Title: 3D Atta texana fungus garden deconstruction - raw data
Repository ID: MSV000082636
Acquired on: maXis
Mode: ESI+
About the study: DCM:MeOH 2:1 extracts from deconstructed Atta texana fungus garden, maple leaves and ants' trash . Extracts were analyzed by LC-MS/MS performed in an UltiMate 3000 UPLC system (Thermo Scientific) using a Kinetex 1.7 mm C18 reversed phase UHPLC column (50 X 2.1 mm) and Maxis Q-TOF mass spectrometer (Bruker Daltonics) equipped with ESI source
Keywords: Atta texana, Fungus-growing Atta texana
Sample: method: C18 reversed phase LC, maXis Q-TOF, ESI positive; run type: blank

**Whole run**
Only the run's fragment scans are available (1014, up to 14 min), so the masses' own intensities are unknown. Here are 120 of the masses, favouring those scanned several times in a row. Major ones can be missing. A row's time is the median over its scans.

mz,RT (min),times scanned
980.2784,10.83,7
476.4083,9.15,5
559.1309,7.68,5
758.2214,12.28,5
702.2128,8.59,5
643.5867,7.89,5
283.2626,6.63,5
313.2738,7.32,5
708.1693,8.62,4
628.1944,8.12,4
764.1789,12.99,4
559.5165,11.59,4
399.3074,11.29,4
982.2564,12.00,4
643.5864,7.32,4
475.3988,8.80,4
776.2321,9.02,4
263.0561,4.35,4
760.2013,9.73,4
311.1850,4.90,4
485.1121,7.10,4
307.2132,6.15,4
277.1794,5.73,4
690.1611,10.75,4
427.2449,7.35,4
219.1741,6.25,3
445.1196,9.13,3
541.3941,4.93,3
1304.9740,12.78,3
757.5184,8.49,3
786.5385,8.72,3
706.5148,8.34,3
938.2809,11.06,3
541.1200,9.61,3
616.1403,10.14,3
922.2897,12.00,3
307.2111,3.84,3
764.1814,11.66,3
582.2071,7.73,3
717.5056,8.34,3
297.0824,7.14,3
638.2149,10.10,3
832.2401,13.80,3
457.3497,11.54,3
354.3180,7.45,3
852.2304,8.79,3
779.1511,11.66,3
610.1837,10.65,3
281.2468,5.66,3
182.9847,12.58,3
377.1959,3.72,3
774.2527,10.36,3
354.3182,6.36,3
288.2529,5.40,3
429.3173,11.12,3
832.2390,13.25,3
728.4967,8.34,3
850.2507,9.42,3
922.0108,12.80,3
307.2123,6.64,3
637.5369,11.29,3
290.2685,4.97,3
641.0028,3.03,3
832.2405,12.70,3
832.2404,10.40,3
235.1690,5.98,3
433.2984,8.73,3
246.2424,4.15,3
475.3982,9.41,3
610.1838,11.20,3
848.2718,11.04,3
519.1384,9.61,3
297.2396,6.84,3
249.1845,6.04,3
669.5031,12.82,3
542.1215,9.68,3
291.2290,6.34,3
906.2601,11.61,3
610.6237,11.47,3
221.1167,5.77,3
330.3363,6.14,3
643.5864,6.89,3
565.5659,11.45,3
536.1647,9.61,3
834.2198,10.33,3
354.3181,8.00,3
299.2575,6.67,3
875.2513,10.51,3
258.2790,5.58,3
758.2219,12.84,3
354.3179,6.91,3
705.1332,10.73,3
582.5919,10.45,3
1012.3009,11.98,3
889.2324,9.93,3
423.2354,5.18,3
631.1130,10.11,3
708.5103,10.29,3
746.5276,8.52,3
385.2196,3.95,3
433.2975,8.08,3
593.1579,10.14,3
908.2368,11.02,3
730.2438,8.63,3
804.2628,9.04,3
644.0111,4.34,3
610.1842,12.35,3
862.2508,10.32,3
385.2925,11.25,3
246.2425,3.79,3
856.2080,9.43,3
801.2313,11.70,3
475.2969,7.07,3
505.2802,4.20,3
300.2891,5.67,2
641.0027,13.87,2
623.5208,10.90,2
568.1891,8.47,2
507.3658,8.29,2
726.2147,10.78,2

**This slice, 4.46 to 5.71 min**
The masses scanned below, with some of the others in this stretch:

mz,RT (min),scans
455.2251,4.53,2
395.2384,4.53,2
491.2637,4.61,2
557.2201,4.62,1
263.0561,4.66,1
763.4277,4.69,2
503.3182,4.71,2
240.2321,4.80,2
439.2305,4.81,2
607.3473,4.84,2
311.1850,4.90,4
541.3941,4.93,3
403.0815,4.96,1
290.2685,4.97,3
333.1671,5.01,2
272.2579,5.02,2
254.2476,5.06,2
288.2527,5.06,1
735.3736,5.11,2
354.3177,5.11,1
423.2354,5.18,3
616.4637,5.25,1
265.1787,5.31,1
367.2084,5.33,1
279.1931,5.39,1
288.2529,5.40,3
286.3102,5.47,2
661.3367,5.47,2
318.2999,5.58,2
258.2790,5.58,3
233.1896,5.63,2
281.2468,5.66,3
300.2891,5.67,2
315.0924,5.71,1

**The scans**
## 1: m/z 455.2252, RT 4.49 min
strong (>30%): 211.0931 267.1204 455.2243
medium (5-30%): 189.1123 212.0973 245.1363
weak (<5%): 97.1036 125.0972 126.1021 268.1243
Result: Tentative composition C21H36NaO9+.
Assigned peaks: 189.1123 = C9H17O4+ | 211.0931 = C9H16NaO4+ | 245.1363 = C10H22NaO5+ | 267.1204 = C12H20NaO5+ (C9H16O4 lost) | 455.2243 = precursor

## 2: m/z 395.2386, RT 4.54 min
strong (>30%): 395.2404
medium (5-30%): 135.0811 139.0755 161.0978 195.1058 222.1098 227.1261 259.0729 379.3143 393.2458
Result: Low-mass fragments fit 135.0811 C9H11O+. Formula: undetermined. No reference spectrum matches.

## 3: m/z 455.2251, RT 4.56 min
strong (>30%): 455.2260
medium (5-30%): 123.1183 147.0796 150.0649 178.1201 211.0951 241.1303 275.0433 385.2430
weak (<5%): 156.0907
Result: Ion formula C21H36NaO9+; adduct and structure open. This scan alone may not settle the call.

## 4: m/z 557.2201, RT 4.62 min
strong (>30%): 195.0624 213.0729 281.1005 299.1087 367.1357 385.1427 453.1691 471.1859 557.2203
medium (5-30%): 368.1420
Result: Likely CC(O)CC(=O)OC(C)CC(=O)OC(C)CC(=O)OC(C)CC(=O)OC(C)CC(=O)OC(C)CC(=O)O (C24H38O13, [M+Na]+). Estimated probability 0.76.
Structure candidates for C24H38O13 [M+Na]+, most likely first: CC(O)CC(=O)OC(C)CC(=O)OC(C)CC(=O)OC(C)CC(=O)OC(C)CC(=O)OC(C)CC(=O)O 76% | none of these 24%
Assigned peaks: 195.0624 = C8H12NaO4+ | 213.0729 = C8H14NaO5+ | 299.1087 = C12H20NaO7+ | 367.1357 = C16H24NaO8+ (C8H14O5 lost) | 471.1859 = C22H31O11+ | 557.2203 = precursor

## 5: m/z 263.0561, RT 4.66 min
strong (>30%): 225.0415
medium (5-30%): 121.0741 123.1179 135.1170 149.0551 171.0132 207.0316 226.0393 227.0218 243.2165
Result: Reads as siloxane background ion. This scan alone may not settle the call. Estimated probability 0.93.

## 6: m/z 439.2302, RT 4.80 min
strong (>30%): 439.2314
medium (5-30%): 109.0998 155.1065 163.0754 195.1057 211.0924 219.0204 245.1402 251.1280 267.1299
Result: Low-mass fragments fit 155.1065 C9H15O2+. Formula: undetermined. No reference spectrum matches.

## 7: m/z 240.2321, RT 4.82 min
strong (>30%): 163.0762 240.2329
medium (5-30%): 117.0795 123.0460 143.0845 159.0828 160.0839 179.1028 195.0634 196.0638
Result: Tentative composition C15H30NO+.

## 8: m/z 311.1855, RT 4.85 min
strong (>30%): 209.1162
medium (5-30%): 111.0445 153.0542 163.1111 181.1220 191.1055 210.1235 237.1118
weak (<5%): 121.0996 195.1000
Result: C17H27O5+; most likely C17H26O5 as [M+H]+. No structure assigned. Estimated probability 0.88.
Assigned peaks: 111.0445 = C6H7O2+ | 153.0542 = C8H9O3+ (C9H18O2 lost) | 163.1111 = C11H15O+ (C6H12O4 lost) | 181.1220 = C11H17O2+ (C6H10O3 lost) | 191.1055 = C12H15O2+ (C5H12O3 lost) | 209.1162 = C12H17O3+ (C5H10O2 lost) | 237.1118 = C13H17O4+ (C4H10O lost)

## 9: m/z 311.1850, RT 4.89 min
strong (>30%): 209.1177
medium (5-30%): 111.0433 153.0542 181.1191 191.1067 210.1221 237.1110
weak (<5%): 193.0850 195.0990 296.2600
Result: C17H27O5+; most likely C17H26O5 as [M+H]+. No structure assigned. Estimated probability 0.89.
Assigned peaks: 111.0433 = C6H7O2+ | 153.0542 = C8H9O3+ (C9H18O2 lost) | 191.1067 = C12H15O2+ (C5H12O3 lost) | 209.1177 = C12H17O3+ (C5H10O2 lost) | 237.1110 = C13H17O4+ (C4H10O lost)

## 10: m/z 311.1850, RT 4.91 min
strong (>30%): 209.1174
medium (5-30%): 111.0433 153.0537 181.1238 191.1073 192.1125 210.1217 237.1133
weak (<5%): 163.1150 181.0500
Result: Tentative composition C17H27O5+. This scan alone may not settle the call. Estimated probability 0.84.
Assigned peaks: 111.0433 = C6H7O2+ | 153.0537 = C8H9O3+ (C9H18O2 lost) | 181.0500 = C9H9O4+ (C8H18O lost) | 191.1073 = C12H15O2+ (C5H12O3 lost) | 209.1174 = C12H17O3+ (C5H10O2 lost)

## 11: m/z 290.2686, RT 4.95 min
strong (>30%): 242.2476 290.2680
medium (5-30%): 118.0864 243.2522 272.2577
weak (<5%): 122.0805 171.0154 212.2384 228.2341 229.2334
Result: C16H36NO3+; most likely C16H35NO3 as [M+H]+. No structure assigned. Estimated probability 0.80. Class: Organonitrogen compounds.
Structure candidates for C16H35NO3 [M+H]+, most likely first: N,N-bis(2-hydroxyethyl)dodecan-1-amine oxide, CCCCCCCCCCCC[N+]([O-])(CCO)CCO 46% | none of these 54%
Assigned peaks: 118.0864 = C5H12NO2+ (C11H24O lost) | 242.2476 = C15H32NO+ (CH4O2 lost) | 272.2577 = C16H34NO2+ (H2O lost) | 290.2680 = precursor

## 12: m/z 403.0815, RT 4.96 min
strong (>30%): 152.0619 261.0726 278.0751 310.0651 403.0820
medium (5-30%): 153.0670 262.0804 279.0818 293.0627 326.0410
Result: C24H19O2S2+; most likely C24H18O2S2 as [M+H]+. No structure assigned. Estimated probability 0.73.
Structure candidates, most likely first: 1-(benzenesulfinyl)-4-[4-(benzenesulfinyl)phenyl]benzene, O=S(c1ccccc1)c1ccc(-c2ccc(S(=O)c3ccccc3)cc2)cc1 as [M+H]+ 44% | O=S(c1ccccc1)c1ccc([S+](=O)(c2ccccc2)c2ccccc2)cc1 as [M]+ (in silico) 4% | none of these 52%
Assigned peaks: 152.0619 = C12H8+• | 261.0726 = C18H13S+ (C6H6O2S lost) | 262.0804 = C18H14S+• | 278.0751 = C18H14OS+• | 293.0627 = C18H13O2S+ (C6H6S lost) | 403.0820 = precursor

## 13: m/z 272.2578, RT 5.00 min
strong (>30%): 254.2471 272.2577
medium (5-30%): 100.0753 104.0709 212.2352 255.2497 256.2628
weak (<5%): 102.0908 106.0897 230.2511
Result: C16H34NO2+; most likely C16H33NO2 as [M+H]+. No structure assigned. Estimated probability 0.78.
Structure candidates for C16H33NO2 [M+H]+, most likely first: CCCCCCCCCCCCN1CCOC(O)C1 (in silico) 11% | none of these 89%
Assigned peaks: 100.0753 = C5H10NO+ (C11H24O lost) | 104.0709 = C4H10NO2+ (C12H24 lost) | 254.2471 = C16H32NO+ (H2O lost) | 272.2577 = precursor

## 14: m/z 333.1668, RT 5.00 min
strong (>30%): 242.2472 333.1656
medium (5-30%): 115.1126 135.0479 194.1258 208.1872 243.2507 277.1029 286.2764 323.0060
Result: Ion formula C17H26NaO5+; adduct and structure open. Another ion of the same compound would help confirm this.

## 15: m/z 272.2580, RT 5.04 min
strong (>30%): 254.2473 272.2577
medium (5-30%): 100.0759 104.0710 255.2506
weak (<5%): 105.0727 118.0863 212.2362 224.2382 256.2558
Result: C16H34NO2+; most likely C16H33NO2 as [M+H]+. No structure assigned. Estimated probability 0.79.
Structure candidates for C16H33NO2 [M+H]+, most likely first: CCCCCCCCCCCCN1CCOC(O)C1 (in silico) 11% | none of these 89%
Assigned peaks: 100.0759 = C5H10NO+ (C11H24O lost) | 104.0710 = C4H10NO2+ (C12H24 lost) | 254.2473 = C16H32NO+ (H2O lost) | 272.2577 = precursor

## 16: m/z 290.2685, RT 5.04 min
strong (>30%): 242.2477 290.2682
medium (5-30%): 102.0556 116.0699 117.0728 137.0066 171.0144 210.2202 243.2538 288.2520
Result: Ion formula C16H36NO3+; adduct and structure open. Estimated probability 0.98.
Assigned peaks: 102.0556 = C4H8NO2+ | 116.0699 = C5H10NO2+ | 242.2477 = C15H32NO+ (CH4O2 lost) | 290.2682 = precursor

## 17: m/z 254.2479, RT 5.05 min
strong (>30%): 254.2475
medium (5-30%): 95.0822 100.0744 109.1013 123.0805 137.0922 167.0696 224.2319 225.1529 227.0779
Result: Tentative composition C16H32NO+.

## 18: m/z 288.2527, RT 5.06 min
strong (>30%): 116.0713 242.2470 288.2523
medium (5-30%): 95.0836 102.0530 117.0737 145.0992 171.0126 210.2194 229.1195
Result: Ion formula C16H34NO3+; adduct and structure open. Estimated probability 0.98.
Assigned peaks: 116.0713 = C5H10NO2+ (C11H24O lost) | 242.2470 = C15H32NO+ (CH2O2 lost) | 288.2523 = precursor

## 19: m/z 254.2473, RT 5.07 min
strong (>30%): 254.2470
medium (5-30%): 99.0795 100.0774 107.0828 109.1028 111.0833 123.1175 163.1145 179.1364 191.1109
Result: Tentative composition C16H32NO+.

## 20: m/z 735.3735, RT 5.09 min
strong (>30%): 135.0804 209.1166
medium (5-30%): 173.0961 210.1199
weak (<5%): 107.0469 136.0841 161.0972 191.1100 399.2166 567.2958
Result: C42H55O11+; most likely C42H54O11 as [M+H]+. No structure assigned. Estimated probability 0.96.
Structure candidates for C42H54O11 [M+H]+, most likely first: CC(C)(c1ccc(OCC(O)CO)cc1)c1ccc(OCC(O)COCC(O)COc2ccc(C(C)(C)c3ccc(OCC(O)CO)cc3)cc2)cc1 (in silico) 20% | CC(C)(c1ccc(OCC(O)CO)cc1)c1ccc(OCC(O)COC(CO)COc2ccc(C(C)(C)c3ccc(OCC(O)CO)cc3)cc2)cc1 12% | none of these 68%
Assigned peaks: 135.0804 = C9H11O+ | 173.0961 = C12H13O+ | 209.1166 = C12H17O3+ | 399.2166 = C24H31O5+

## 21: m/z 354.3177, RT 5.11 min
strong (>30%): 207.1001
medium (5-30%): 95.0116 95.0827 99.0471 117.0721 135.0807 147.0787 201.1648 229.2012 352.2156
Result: Low-mass fragments fit 135.0807 C9H11O+. Formula: undetermined. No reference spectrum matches.

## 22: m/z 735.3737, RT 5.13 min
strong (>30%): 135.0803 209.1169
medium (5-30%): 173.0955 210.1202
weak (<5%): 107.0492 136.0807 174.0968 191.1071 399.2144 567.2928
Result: C42H55O11+; most likely C42H54O11 as [M+H]+. No structure assigned. Estimated probability 0.96. Class: Benzene and substituted derivatives.
Structure candidates for C42H54O11 [M+H]+, most likely first: CC(C)(c1ccc(OCC(O)CO)cc1)c1ccc(OCC(O)COCC(O)COc2ccc(C(C)(C)c3ccc(OCC(O)CO)cc3)cc2)cc1 (in silico) 20% | CC(C)(c1ccc(OCC(O)CO)cc1)c1ccc(OCC(O)COC(CO)COc2ccc(C(C)(C)c3ccc(OCC(O)CO)cc3)cc2)cc1 12% | none of these 68%
Assigned peaks: 135.0803 = C9H11O+ | 173.0955 = C12H13O+ | 209.1169 = C12H17O3+ | 567.2928 = C33H43O8+ (C9H12O3 lost)

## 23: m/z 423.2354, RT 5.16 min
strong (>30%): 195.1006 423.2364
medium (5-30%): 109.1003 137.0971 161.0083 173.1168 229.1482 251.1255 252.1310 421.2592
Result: Tentative composition C21H36NaO7+. This scan alone may not settle the call.

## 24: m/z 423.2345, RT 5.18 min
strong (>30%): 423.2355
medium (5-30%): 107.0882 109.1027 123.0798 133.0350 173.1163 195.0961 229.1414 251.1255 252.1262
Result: Tentative composition C21H36NaO7+.

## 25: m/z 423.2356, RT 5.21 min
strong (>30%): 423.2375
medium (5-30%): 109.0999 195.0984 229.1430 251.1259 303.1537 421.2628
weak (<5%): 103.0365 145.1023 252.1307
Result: Tentative composition C21H36NaO7+. This scan alone may not settle the call.

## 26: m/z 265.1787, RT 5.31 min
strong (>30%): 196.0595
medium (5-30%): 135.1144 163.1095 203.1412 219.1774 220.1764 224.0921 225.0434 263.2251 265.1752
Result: Formula: undetermined. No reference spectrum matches.

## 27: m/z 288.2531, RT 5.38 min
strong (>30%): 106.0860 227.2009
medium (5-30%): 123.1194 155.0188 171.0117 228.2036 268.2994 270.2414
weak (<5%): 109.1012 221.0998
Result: [M+H]+ of C16H33NO3; a weak lead is Lauryl diethanolamide, CCCCCCCCCCCC(=O)N(CCO)CCO or something close to it. This scan alone may not settle the call. Estimated probability 0.52.
Assigned peaks: 106.0860 = C4H12NO2+ (C12H22O lost) | 227.2009 = C14H27O2+ (C2H7NO lost) | 270.2414 = C16H32NO2+ (H2O lost)

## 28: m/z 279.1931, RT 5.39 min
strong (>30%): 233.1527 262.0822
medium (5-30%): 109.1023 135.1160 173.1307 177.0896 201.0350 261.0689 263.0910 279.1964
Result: Low-mass fragments fit 135.1160 C10H15+. Formula: undetermined. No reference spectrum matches.

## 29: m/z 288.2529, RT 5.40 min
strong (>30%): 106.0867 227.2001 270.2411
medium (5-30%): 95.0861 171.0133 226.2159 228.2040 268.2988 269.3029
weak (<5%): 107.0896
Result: [M+H]+ of C16H33NO3; a weak lead is Lauryl diethanolamide, CCCCCCCCCCCC(=O)N(CCO)CCO or something close to it. This scan alone may not settle the call. Estimated probability 0.52.
Assigned peaks: 95.0861 = C7H11+ | 106.0867 = C4H12NO2+ (C12H22O lost) | 226.2159 = C14H28NO+ (C2H6O2 lost) | 227.2001 = C14H27O2+ (C2H7NO lost) | 270.2411 = C16H32NO2+ (H2O lost)

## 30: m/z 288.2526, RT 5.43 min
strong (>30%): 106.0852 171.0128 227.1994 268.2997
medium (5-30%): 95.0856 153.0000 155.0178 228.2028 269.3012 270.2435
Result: Tentative composition C16H34NO3+. Some main peaks are unassigned, so the spectrum may be mixed.

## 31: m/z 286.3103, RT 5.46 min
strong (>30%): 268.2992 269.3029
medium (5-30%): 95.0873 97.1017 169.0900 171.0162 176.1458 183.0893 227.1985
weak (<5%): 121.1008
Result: Tentatively the lipid SPB 18:0;O (C18H39NO, [M+H]+). Estimated probability 0.63.
Assigned peaks: 97.1017 = C7H13+ | 268.2992 = C18H38N+ (H2O lost)

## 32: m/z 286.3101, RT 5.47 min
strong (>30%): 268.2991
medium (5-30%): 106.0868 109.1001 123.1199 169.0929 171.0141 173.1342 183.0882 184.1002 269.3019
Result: C18H40NO+; most likely C18H39NO as [M+H]+. No structure assigned. Estimated probability 0.87.
Assigned peaks: 109.1001 = C8H13+ | 268.2991 = C18H38N+ (H2O lost)

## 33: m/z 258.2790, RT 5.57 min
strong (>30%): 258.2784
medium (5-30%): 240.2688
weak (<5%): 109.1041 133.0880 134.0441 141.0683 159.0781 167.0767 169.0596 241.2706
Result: Ion formula C16H36NO+; adduct and structure open. Estimated probability 0.93.
Assigned peaks: 240.2688 = C16H34N+ (H2O lost) | 258.2784 = precursor

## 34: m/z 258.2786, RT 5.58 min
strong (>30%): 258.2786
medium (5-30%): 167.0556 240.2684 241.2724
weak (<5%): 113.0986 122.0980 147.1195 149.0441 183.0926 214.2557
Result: Tentative composition C16H36NO+. Estimated probability 0.87.
Assigned peaks: 240.2684 = C16H34N+ (H2O lost) | 258.2786 = precursor

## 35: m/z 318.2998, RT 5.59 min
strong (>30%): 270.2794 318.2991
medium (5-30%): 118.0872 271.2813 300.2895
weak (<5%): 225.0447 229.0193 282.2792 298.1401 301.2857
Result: C18H40NO3+; most likely C18H39NO3 as [M+H]+. No structure assigned. Estimated probability 0.78.
Assigned peaks: 270.2794 = C17H36NO+ (CH4O2 lost) | 282.2792 = C18H36NO+ (2 H2O lost) | 300.2895 = C18H38NO2+ (H2O lost) | 318.2991 = precursor

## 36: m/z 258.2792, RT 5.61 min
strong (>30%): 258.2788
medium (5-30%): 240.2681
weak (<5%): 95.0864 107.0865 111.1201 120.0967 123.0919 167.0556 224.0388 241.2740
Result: Ion formula C16H36NO+; adduct and structure open.

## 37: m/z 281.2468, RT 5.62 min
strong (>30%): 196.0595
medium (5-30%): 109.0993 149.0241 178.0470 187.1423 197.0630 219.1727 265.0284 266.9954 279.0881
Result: Tentative composition C18H33O2+. Some main peaks are unassigned, so the spectrum may be mixed.

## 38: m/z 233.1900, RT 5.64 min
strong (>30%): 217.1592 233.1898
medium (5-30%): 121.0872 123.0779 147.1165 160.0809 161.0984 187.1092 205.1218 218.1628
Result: Tentative composition C16H25O+. Estimated probability 0.85.
Assigned peaks: 147.1165 = C11H15+ (C5H10O lost) | 217.1592 = C15H21O+ (CH4 lost) | 233.1898 = precursor

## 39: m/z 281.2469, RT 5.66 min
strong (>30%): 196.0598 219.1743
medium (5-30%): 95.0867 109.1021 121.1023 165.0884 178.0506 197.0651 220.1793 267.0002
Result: Tentative composition C18H33O2+. Some main peaks are unassigned, so the spectrum may be mixed.

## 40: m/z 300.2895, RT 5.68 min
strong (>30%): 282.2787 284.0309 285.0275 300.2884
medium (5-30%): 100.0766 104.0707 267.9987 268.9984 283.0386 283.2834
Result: Ion formula C18H38NO2+; adduct and structure open.

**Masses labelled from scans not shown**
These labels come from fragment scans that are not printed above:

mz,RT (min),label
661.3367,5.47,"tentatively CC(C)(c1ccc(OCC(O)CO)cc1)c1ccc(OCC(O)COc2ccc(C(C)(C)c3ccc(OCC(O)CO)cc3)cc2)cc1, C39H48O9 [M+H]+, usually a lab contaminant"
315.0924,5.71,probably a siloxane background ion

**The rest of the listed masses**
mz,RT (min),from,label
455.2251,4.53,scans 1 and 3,tentatively C21H36NaO9+
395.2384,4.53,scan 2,unassigned
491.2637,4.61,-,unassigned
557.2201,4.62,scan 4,"likely CC(O)CC(=O)OC(C)CC(=O)OC(C)CC(=O)OC(C)CC(=O)OC(C)CC(=O)OC(C)CC(=O)O, C24H38O13 [M+Na]+, usually a lab contaminant"
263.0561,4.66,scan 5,probably a siloxane background ion
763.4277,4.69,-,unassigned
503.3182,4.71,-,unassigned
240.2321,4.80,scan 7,tentatively C15H30NO+
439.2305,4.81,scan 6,unassigned
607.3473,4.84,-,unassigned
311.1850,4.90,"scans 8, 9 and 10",probably C17H26O5 [M+H]+
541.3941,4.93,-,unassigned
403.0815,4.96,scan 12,probably C24H18O2S2 [M+H]+
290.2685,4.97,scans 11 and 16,probably C16H35NO3 [M+H]+
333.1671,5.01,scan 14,probably C17H26NaO5+
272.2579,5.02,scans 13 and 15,probably C16H33NO2 [M+H]+
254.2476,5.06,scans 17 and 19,tentatively C16H32NO+
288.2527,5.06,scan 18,C16H34NO3+
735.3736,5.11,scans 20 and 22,probably C42H54O11 [M+H]+
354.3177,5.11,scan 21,unassigned
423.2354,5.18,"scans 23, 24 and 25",tentatively C21H36NaO7+
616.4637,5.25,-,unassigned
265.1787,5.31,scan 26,unassigned
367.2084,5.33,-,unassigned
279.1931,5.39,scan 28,unassigned
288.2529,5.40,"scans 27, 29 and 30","tentatively Lauryl diethanolamide or an isomer, C16H33NO3 [M+H]+, usually a lab contaminant"
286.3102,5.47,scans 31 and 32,"tentatively SPB 18:0;O, C18H39NO [M+H]+"
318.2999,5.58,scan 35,probably C18H39NO3 [M+H]+
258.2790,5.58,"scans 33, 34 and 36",C16H36NO+
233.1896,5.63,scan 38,tentatively C16H25O+
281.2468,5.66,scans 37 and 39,tentatively C18H33O2+ (the spectrum may be mixed)
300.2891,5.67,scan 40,probably C18H38NO2+